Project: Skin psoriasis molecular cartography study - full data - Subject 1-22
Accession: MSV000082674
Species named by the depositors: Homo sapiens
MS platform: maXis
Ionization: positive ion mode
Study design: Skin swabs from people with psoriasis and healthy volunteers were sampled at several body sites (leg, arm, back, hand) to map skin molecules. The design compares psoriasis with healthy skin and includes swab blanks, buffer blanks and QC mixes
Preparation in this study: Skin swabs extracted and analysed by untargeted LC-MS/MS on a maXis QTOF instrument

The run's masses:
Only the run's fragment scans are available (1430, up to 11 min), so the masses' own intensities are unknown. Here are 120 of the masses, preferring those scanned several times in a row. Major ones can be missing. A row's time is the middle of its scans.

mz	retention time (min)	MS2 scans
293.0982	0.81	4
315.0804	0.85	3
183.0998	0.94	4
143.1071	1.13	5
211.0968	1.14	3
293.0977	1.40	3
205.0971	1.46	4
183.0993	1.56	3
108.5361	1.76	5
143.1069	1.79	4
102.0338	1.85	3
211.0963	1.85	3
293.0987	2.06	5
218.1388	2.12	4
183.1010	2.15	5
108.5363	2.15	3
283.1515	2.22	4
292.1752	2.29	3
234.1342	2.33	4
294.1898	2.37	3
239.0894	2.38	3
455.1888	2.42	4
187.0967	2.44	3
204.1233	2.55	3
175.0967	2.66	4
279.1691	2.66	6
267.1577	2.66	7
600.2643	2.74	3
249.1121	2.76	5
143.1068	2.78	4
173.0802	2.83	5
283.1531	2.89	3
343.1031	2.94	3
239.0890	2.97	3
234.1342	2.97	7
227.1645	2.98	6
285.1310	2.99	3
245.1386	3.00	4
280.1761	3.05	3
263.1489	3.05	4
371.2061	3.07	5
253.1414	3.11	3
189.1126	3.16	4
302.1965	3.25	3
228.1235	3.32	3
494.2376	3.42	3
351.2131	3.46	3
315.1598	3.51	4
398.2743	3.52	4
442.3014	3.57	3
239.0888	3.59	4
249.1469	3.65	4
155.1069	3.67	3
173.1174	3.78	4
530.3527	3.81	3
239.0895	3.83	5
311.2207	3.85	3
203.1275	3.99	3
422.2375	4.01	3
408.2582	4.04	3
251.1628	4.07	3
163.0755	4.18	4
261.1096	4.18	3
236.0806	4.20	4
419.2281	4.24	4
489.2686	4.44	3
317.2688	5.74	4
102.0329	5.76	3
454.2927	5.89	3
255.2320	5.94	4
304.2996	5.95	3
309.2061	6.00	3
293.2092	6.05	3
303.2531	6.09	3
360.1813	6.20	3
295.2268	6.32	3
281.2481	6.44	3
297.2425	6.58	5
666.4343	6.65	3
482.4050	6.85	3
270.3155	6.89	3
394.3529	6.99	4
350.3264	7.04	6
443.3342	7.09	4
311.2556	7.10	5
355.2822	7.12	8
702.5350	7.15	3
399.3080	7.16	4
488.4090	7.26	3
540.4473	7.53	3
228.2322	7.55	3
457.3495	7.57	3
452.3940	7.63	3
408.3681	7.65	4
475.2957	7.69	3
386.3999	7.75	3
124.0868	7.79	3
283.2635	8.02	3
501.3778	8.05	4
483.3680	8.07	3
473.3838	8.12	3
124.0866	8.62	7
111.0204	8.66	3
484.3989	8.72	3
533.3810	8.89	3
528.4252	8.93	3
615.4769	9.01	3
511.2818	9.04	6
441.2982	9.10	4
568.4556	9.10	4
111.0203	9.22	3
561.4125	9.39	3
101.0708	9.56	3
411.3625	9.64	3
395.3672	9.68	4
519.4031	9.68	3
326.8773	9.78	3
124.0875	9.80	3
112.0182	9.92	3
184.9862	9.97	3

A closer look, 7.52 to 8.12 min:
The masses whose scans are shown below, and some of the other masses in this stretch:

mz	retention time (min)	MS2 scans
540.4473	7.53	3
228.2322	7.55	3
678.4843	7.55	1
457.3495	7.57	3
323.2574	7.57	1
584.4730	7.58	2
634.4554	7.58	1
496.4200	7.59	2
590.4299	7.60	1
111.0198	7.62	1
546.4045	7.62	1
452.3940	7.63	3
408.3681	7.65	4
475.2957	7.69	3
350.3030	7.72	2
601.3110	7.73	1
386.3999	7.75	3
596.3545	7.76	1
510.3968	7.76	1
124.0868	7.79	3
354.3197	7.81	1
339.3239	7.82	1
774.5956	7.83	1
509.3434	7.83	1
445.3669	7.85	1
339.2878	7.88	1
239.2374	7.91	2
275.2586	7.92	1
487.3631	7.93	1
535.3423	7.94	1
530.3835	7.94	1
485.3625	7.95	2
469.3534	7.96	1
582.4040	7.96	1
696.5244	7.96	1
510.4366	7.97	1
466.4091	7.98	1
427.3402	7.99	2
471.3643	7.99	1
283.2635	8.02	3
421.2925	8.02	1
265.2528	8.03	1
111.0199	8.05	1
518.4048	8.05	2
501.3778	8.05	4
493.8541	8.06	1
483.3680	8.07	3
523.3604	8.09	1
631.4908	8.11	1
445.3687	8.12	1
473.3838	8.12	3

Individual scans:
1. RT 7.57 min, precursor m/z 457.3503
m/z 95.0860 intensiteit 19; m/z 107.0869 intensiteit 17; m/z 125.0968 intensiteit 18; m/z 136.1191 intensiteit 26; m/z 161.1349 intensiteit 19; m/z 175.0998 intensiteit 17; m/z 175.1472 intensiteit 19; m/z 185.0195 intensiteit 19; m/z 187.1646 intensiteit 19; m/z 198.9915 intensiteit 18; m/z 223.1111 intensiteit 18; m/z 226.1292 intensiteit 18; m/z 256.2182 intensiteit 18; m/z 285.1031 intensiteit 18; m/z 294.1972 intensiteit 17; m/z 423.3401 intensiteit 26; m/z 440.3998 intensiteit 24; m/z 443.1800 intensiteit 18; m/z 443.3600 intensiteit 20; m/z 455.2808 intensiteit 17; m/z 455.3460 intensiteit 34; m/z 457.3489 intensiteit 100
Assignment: The ion is C24H50NaO6+. This ion alone may not settle the call. Some main peaks are unassigned, so the spectrum may be mixed.

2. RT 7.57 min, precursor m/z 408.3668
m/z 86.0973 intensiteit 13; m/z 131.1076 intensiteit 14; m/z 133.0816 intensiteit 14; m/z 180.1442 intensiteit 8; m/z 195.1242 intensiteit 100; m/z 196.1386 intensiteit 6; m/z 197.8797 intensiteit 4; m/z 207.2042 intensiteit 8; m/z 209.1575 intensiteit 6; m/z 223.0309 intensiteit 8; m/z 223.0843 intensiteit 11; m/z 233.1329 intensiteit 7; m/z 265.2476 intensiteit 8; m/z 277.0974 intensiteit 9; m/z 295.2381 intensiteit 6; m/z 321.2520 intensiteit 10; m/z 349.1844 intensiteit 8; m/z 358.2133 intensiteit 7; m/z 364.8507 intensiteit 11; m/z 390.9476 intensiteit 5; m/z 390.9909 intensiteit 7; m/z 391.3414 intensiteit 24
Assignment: Best ion formula, uncertain: C22H50NO5+. A better scan would help confirm this.

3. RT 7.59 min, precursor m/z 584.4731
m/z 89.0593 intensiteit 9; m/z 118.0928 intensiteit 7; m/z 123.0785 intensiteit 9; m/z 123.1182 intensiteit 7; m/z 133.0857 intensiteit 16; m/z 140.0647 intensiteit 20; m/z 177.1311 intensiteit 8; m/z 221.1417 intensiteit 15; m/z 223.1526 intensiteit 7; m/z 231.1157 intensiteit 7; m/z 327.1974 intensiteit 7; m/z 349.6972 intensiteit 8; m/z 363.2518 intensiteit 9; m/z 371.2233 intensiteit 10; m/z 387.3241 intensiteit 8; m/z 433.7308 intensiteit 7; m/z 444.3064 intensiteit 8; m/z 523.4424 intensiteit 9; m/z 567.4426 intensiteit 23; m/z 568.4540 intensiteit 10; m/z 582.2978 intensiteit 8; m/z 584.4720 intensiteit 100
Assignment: Best ion formula, uncertain: C30H66NO9+.

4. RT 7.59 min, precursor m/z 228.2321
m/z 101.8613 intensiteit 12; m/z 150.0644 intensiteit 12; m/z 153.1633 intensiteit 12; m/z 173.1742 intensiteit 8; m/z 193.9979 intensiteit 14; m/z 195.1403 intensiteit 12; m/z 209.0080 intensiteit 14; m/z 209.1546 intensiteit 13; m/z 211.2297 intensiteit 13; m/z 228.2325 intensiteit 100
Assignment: Best ion formula, uncertain: C14H30NO+.

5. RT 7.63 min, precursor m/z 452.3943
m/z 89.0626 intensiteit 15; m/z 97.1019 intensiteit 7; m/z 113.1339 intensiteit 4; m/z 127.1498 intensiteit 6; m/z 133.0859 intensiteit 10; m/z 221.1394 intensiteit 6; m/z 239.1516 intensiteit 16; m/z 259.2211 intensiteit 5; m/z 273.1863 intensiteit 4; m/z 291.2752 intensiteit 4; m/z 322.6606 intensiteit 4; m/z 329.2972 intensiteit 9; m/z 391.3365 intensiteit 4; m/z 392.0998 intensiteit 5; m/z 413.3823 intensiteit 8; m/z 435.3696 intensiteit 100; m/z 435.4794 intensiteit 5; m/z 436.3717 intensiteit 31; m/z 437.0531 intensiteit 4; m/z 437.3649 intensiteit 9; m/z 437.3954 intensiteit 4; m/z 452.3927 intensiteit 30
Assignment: Ion C24H54NO6+, likely [M+NH4]+ of C24H50O6; structure open. Class: Organooxygen compounds. A better scan would help confirm this.
Peak formulas, by exact mass: 452.3927 C24H54NO6+ precursor; 435.3696 C24H51O6+ loss of NH3; 97.1019 C7H13+
Possible structures for C24H50O6 [M+NH4]+ (probability): CCCCCCCCCCCCCCOCCOCCOCCOCCOCCO: 0.47; other: 0.53

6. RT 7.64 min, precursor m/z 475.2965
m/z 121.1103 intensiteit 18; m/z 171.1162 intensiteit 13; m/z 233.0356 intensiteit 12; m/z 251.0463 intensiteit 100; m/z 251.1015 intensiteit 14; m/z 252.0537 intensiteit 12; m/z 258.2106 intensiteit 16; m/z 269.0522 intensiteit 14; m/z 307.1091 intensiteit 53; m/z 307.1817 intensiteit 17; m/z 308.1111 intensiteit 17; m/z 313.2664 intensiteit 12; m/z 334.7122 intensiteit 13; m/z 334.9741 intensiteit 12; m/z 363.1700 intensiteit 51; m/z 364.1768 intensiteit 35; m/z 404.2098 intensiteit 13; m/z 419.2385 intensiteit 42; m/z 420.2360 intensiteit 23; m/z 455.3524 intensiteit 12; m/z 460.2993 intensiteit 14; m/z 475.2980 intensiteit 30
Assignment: Best ion formula, uncertain: C28H44O4P+. Class: Organic phosphoric acids and derivatives.
Peak formulas, by exact mass: 475.2980 C28H44O4P+ precursor; 404.2098 C23H33O4P+•; 364.1768 C20H29O4P+•; 363.1700 C20H28O4P+; 307.1091 C16H20O4P+; 252.0537 C12H13O4P+•; 251.0463 C12H12O4P+; 233.0356 C12H10O3P+; 171.1162 C13H15+
Possible structures for C28H43O4P [M+H]+ (probability): CC(C)(C)CC(C)(C)c1ccc(OP(=O)(O)Oc2ccc(C(C)(C)CC(C)(C)C)cc2)cc1: 0.18; bis(2,4-ditert-butylphenyl) hydrogen phosphate, CC(C)(C)c1ccc(OP(=O)(O)Oc2ccc(C(C)(C)C)cc2C(C)(C)C)c(C(C)(C)C)c1: 0.07; bis(4-octylphenyl) hydrogen phosphate, CCCCCCCCc1ccc(OP(=O)(O)Oc2ccc(CCCCCCCC)cc2)cc1: 0.04; other: 0.71

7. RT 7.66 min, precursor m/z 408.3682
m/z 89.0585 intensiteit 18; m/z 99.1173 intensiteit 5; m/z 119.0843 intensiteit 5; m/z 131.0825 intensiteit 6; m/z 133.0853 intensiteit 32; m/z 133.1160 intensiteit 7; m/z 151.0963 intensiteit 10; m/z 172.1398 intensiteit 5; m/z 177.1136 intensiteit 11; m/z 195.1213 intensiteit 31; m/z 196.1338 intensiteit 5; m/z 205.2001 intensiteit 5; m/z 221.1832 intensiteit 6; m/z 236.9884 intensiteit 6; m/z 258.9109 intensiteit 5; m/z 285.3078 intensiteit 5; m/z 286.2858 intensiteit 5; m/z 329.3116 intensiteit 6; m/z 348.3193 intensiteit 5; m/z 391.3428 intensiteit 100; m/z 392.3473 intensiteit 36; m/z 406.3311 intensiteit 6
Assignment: [M+NH4]+ of C22H46O5; a weak lead is 2-[2-[2-(2-tetradecoxyethoxy)ethoxy]ethoxy]ethanol, CCCCCCCCCCCCCCOCCOCCOCCOCCO or something close to it.
Peak formulas, by exact mass: 391.3428 C22H47O5+ loss of NH3; 195.1213 C8H19O5+; 151.0963 C6H15O4+; 119.0843 C9H11+; 99.1173 C7H15+

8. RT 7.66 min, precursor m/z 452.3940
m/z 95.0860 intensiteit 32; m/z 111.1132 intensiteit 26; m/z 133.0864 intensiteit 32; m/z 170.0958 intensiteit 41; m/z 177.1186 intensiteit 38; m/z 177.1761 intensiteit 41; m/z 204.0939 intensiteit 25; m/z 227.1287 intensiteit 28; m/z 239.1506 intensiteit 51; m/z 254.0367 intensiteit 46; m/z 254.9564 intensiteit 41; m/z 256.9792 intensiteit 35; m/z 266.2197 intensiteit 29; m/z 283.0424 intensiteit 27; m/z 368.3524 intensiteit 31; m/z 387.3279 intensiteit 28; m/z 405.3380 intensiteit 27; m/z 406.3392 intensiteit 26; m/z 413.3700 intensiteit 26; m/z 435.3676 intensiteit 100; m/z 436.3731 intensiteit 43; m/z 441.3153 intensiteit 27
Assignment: The ion is C24H54NO6+. A better scan would help confirm this. Some main peaks are unassigned, so the spectrum may be mixed.

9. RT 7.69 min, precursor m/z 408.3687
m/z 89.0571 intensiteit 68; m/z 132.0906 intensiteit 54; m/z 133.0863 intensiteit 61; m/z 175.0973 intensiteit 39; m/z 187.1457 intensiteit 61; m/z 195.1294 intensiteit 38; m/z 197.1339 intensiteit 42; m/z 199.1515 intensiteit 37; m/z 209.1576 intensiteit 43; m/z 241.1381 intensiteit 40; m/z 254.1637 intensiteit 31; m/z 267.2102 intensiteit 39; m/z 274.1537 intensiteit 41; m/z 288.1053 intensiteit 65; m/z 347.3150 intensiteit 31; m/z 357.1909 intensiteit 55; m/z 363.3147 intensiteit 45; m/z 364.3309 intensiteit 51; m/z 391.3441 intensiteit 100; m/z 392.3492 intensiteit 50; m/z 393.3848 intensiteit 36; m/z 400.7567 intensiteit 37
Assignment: Best ion formula, uncertain: C22H50NO5+. A better scan would help confirm this. Some main peaks are unassigned, so the spectrum may be mixed.

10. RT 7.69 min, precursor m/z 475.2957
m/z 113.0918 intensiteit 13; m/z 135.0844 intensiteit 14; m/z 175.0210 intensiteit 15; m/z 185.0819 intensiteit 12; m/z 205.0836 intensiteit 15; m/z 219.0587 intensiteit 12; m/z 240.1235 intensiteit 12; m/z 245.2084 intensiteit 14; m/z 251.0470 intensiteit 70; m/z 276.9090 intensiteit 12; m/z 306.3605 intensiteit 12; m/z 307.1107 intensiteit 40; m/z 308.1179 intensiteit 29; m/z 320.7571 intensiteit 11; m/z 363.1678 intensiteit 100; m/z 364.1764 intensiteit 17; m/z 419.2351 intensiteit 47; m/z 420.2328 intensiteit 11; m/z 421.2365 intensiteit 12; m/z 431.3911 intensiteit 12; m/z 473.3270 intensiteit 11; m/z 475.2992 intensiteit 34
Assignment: The ion is C28H44O4P+. A better scan would help confirm this. Some main peaks are unassigned, so the spectrum may be mixed.

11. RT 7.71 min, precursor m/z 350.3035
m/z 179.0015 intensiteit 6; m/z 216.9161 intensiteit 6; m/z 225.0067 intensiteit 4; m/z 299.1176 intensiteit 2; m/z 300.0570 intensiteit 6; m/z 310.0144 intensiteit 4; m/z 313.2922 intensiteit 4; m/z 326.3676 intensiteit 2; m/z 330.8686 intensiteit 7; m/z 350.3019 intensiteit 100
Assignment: The ion is C20H41NNaO2+. This ion alone may not settle the call.

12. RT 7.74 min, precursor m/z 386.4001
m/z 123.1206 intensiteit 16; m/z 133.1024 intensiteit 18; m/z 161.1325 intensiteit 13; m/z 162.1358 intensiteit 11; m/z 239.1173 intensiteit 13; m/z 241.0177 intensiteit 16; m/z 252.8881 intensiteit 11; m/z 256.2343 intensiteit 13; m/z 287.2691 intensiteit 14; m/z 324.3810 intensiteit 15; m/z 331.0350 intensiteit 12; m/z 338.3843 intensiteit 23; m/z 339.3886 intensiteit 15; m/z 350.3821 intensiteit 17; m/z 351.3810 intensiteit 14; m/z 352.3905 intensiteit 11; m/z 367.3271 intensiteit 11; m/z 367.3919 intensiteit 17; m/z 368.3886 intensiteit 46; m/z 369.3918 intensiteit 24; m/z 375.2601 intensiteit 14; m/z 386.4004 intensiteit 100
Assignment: Best ion formula, uncertain: C24H52NO2+.

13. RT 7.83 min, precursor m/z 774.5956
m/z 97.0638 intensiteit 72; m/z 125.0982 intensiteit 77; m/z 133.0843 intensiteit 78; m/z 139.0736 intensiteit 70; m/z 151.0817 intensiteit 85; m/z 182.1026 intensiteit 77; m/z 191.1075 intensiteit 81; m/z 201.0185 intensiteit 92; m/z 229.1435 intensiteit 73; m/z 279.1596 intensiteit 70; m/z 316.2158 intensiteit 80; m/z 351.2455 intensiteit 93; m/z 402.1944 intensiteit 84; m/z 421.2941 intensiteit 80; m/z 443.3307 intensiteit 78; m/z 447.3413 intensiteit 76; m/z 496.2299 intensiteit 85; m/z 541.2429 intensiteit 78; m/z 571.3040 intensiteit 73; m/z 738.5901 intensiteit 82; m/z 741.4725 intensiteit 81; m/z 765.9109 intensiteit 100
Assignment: [M+H]+ of PC 35:1, C43H84NO8P (rule-based lipid annotation). Sum composition; the individual chains are not resolved.
Peak formulas, by exact mass: 443.3307 C25H48O4P+; 421.2941 C25H41O5+; 279.1596 C16H23O4+; 229.1435 C12H21O4+; 191.1075 C12H15O2+; 182.1026 C6H16NO5+; 97.0638 C6H9O+

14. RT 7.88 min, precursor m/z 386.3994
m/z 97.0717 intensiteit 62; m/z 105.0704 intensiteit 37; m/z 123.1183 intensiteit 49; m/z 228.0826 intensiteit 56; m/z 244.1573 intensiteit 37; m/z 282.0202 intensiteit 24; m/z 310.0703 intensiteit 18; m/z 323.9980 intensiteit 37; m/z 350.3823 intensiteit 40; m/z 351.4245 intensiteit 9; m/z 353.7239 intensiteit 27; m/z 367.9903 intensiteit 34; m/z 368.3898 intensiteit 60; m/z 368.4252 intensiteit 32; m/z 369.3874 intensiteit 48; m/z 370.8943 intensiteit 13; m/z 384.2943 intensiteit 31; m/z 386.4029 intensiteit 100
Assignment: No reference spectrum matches. No formula scored well. Losses from the precursor: H2O to 368.3898. Fragments with one fitting formula: 105.0704 C8H9+.

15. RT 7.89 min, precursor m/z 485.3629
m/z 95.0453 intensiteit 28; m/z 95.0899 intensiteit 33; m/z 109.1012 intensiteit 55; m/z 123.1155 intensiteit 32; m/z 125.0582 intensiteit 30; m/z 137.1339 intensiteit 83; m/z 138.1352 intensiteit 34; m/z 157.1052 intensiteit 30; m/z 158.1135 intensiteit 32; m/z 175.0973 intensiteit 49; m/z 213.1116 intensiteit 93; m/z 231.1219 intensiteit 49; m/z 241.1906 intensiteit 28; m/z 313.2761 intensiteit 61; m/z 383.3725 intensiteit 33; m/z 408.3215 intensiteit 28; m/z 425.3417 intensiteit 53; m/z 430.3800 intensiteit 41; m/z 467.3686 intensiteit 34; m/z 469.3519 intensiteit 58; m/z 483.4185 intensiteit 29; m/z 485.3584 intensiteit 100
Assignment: Best ion formula, uncertain: C31H49O4+.

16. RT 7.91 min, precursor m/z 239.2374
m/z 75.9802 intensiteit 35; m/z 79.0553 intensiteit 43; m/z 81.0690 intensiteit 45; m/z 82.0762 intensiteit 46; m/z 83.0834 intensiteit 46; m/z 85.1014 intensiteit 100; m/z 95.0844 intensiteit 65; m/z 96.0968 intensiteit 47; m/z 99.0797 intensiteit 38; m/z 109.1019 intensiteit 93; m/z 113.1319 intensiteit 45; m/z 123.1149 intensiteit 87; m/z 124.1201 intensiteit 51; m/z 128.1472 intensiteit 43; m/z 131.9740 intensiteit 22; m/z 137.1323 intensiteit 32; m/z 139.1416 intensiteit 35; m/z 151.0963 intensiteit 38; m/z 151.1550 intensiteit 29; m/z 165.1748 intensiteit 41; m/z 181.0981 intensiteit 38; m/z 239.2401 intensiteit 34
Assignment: Ion C16H31O+, likely [M+H]+ of C16H30O; structure open.

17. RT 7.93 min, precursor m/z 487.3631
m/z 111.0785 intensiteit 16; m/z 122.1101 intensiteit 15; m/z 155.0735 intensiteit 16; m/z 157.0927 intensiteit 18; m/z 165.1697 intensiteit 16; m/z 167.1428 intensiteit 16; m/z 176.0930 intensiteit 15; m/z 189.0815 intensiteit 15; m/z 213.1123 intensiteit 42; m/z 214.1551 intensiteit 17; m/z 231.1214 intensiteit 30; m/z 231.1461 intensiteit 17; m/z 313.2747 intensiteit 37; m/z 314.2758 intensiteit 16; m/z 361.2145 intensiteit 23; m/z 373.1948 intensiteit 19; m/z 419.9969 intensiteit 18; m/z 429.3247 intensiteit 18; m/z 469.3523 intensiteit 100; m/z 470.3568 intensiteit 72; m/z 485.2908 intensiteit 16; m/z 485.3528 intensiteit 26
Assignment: The ion is C27H51O7+. A better scan would help confirm this.

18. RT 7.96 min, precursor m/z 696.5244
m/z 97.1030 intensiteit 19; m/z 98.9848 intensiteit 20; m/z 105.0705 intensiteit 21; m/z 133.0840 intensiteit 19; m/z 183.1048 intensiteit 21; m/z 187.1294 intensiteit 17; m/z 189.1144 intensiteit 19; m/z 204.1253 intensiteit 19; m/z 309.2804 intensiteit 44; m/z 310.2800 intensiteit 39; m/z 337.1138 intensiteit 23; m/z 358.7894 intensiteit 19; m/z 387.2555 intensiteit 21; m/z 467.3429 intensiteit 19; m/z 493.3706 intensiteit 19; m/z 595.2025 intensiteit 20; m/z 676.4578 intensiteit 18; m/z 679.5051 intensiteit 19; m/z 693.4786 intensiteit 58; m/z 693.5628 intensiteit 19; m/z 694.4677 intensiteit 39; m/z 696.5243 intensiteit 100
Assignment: Best ion formula, uncertain: C36H74NO11+. This spectrum alone may not be enough to confirm it.

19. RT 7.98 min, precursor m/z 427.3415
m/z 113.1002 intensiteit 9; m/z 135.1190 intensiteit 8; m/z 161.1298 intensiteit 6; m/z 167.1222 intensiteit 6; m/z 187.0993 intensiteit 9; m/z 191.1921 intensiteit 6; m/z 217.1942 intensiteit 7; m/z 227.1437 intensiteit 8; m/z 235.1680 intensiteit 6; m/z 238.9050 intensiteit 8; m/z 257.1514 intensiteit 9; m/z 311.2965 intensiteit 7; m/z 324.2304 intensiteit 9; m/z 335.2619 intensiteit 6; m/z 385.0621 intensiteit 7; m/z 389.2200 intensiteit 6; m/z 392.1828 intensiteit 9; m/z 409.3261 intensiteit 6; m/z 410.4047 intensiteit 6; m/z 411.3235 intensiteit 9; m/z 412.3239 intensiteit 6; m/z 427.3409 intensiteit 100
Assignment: Best ion formula, uncertain: C25H47O5+. A better scan would help confirm this.

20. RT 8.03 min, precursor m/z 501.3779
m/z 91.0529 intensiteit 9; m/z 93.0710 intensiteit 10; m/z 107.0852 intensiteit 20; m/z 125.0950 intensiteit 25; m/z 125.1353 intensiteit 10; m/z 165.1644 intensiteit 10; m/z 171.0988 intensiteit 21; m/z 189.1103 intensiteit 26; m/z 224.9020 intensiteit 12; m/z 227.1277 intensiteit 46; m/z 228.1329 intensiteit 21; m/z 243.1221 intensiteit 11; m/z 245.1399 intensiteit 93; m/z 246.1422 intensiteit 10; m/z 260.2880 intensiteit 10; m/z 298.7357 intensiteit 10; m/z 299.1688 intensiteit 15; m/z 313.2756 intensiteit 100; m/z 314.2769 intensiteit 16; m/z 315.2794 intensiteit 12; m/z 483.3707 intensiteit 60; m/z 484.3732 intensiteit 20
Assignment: Best ion formula, uncertain: C28H53O7+.
Peak formulas, by exact mass: 483.3707 C28H51O6+ loss of H2O; 313.2756 C19H37O3+; 245.1399 C12H21O5+; 243.1221 C12H19O5+; 227.1277 C12H19O4+; 165.1644 C12H21+; 125.0950 C8H13O+; 107.0852 C8H11+; 93.0710 C7H9+; 91.0529 C7H7+

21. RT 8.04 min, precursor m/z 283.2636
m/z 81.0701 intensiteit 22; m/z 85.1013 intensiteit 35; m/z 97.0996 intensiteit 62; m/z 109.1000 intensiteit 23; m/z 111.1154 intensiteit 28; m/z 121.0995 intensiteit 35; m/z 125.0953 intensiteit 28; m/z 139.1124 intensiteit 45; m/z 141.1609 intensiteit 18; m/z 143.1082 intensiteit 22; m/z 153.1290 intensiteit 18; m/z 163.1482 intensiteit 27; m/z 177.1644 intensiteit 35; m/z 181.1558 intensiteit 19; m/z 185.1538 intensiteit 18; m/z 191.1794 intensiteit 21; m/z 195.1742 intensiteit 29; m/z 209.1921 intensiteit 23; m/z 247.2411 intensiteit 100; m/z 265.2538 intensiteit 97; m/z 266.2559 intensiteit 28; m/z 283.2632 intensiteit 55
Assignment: Likely the lipid FA 18:1 (C18H34O2, [M+H]+).

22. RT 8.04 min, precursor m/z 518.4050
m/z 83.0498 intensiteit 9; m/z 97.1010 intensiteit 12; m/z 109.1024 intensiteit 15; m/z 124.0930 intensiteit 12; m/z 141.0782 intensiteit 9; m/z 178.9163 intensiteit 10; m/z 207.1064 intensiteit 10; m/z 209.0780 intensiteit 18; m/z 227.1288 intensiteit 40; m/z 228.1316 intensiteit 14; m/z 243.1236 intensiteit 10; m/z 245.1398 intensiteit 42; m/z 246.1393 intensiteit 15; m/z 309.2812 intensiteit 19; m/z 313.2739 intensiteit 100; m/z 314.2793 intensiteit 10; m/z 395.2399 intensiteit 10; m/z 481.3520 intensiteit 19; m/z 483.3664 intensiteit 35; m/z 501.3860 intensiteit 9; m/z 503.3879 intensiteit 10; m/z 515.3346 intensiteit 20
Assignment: Best ion formula, uncertain: C28H56NO7+.
Peak formulas, by exact mass: 483.3664 C28H51O6+ loss of H2O + NH3; 313.2739 C19H37O3+; 245.1398 C12H21O5+; 243.1236 C12H19O5+; 227.1288 C12H19O4+; 97.1010 C7H13+; 83.0498 C5H7O+

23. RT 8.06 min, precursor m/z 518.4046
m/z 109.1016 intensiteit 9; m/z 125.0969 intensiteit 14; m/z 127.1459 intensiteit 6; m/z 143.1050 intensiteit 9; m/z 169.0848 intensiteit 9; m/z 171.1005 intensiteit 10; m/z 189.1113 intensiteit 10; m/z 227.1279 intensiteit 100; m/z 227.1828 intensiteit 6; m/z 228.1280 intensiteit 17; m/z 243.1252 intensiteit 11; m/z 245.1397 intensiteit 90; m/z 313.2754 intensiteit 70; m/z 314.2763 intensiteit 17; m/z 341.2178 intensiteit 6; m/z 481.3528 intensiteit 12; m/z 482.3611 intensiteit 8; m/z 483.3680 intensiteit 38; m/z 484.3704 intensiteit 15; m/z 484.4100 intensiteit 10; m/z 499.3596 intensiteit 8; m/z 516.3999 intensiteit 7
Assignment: Best ion formula, uncertain: C28H56NO7+.
Peak formulas, by exact mass: 483.3680 C28H51O6+ loss of H2O + NH3; 313.2754 C19H37O3+; 245.1397 C12H21O5+; 227.1279 C12H19O4+; 189.1113 C9H17O4+; 171.1005 C9H15O3+; 169.0848 C9H13O3+; 125.0969 C8H13O+; 109.1016 C8H13+

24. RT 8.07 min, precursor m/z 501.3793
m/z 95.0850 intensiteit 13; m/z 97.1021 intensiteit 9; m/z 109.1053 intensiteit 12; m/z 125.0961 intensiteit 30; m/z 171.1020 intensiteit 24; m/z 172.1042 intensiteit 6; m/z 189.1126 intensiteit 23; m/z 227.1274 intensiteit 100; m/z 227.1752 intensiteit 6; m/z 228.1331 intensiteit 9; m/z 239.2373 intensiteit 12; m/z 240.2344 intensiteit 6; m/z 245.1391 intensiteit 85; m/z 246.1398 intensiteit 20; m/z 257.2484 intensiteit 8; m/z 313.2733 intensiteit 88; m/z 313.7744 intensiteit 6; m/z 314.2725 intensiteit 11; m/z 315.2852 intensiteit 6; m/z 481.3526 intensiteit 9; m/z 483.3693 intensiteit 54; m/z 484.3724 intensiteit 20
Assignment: Best ion formula, uncertain: C28H53O7+.
Peak formulas, by exact mass: 483.3693 C28H51O6+ loss of H2O; 313.2733 C19H37O3+; 257.2484 C16H33O2+; 245.1391 C12H21O5+; 239.2373 C16H31O+; 227.1274 C12H19O4+; 189.1126 C9H17O4+; 171.1020 C9H15O3+; 125.0961 C8H13O+; 97.1021 C7H13+; 95.0850 C7H11+

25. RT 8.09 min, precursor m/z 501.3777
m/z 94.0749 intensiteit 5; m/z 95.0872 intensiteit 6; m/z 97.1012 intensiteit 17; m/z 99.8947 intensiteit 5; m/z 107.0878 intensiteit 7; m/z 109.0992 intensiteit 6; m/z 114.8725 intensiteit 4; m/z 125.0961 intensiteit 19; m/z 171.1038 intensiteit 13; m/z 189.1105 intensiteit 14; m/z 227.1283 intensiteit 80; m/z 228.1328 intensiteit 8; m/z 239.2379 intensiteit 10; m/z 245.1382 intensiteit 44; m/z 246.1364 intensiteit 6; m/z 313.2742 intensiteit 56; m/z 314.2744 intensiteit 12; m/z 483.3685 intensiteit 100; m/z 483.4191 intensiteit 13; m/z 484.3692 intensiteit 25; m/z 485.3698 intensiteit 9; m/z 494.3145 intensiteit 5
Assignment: Best ion formula, uncertain: C28H53O7+.
Peak formulas, by exact mass: 483.3685 C28H51O6+ loss of H2O; 313.2742 C19H37O3+; 245.1382 C12H21O5+; 239.2379 C16H31O+; 227.1283 C12H19O4+; 189.1105 C9H17O4+; 125.0961 C8H13O+; 97.1012 C7H13+

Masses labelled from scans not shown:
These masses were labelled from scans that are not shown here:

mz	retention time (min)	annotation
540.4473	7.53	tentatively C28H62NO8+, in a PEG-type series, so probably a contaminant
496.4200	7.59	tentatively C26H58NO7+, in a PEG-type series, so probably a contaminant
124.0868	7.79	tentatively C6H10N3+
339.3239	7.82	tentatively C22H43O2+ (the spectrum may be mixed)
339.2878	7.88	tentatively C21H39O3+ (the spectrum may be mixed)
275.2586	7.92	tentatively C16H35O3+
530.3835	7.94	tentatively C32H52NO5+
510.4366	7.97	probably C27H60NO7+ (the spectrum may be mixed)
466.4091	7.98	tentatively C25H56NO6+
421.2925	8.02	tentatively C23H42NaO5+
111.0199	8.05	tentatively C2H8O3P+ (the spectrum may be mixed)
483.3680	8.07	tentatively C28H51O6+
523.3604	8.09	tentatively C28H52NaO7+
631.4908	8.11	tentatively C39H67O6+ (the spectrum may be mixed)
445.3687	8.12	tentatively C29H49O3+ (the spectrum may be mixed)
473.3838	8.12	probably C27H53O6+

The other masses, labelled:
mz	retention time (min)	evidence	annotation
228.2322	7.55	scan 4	tentatively C14H30NO+
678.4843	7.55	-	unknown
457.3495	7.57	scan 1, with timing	probably [M+Na]+ of the molecule that gives 452.3940 (C24H50O6), in a PEG-type series, so probably a contaminant
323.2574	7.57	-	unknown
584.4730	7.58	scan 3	tentatively C30H66NO9+, in a PEG-type series, so probably a contaminant
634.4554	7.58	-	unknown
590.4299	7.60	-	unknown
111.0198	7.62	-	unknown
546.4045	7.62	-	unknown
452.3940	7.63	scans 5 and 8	probably C24H50O6 [M+NH4]+, in a PEG-type series, so probably a contaminant
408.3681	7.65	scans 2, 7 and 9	tentatively 2-[2-[2-(2-tetradecoxyethoxy)ethoxy]ethoxy]ethanol or an isomer, C22H46O5 [M+NH4]+, usually a lab contaminant
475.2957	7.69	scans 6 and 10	tentatively C28H44O4P+
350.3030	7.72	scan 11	probably C20H41NNaO2+
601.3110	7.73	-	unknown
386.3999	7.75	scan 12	tentatively C24H52NO2+
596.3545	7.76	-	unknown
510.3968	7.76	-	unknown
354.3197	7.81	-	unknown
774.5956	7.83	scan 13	PC 35:1, C43H84NO8P [M+H]+
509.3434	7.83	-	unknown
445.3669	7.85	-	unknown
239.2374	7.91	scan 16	probably C16H30O [M+H]+
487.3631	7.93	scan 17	probably C27H51O7+
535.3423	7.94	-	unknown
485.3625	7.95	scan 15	tentatively C31H49O4+
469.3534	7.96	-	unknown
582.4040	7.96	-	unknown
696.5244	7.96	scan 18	tentatively C36H74NO11+
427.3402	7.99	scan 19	tentatively C25H47O5+
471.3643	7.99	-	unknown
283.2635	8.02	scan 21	likely FA 18:1, C18H34O2 [M+H]+
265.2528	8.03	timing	probably [M+H-H2O]+ of the molecule that gives 283.2635 (likely FA 18:1)
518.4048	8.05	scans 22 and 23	tentatively C28H56NO7+
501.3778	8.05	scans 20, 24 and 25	tentatively C28H53O7+
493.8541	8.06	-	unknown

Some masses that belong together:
- At 7.63 min, 2 masses probably come from one molecule, C24H50O6, in a PEG-type series, so probably a contaminant: 452.3940 [M+NH4]+ and 457.3495 [M+Na]+.
- At 8.02 min, 2 masses probably come from one molecule, likely FA 18:1 (C18H34O2): 283.2635 [M+H]+ and 265.2528 [M+H-H2O]+.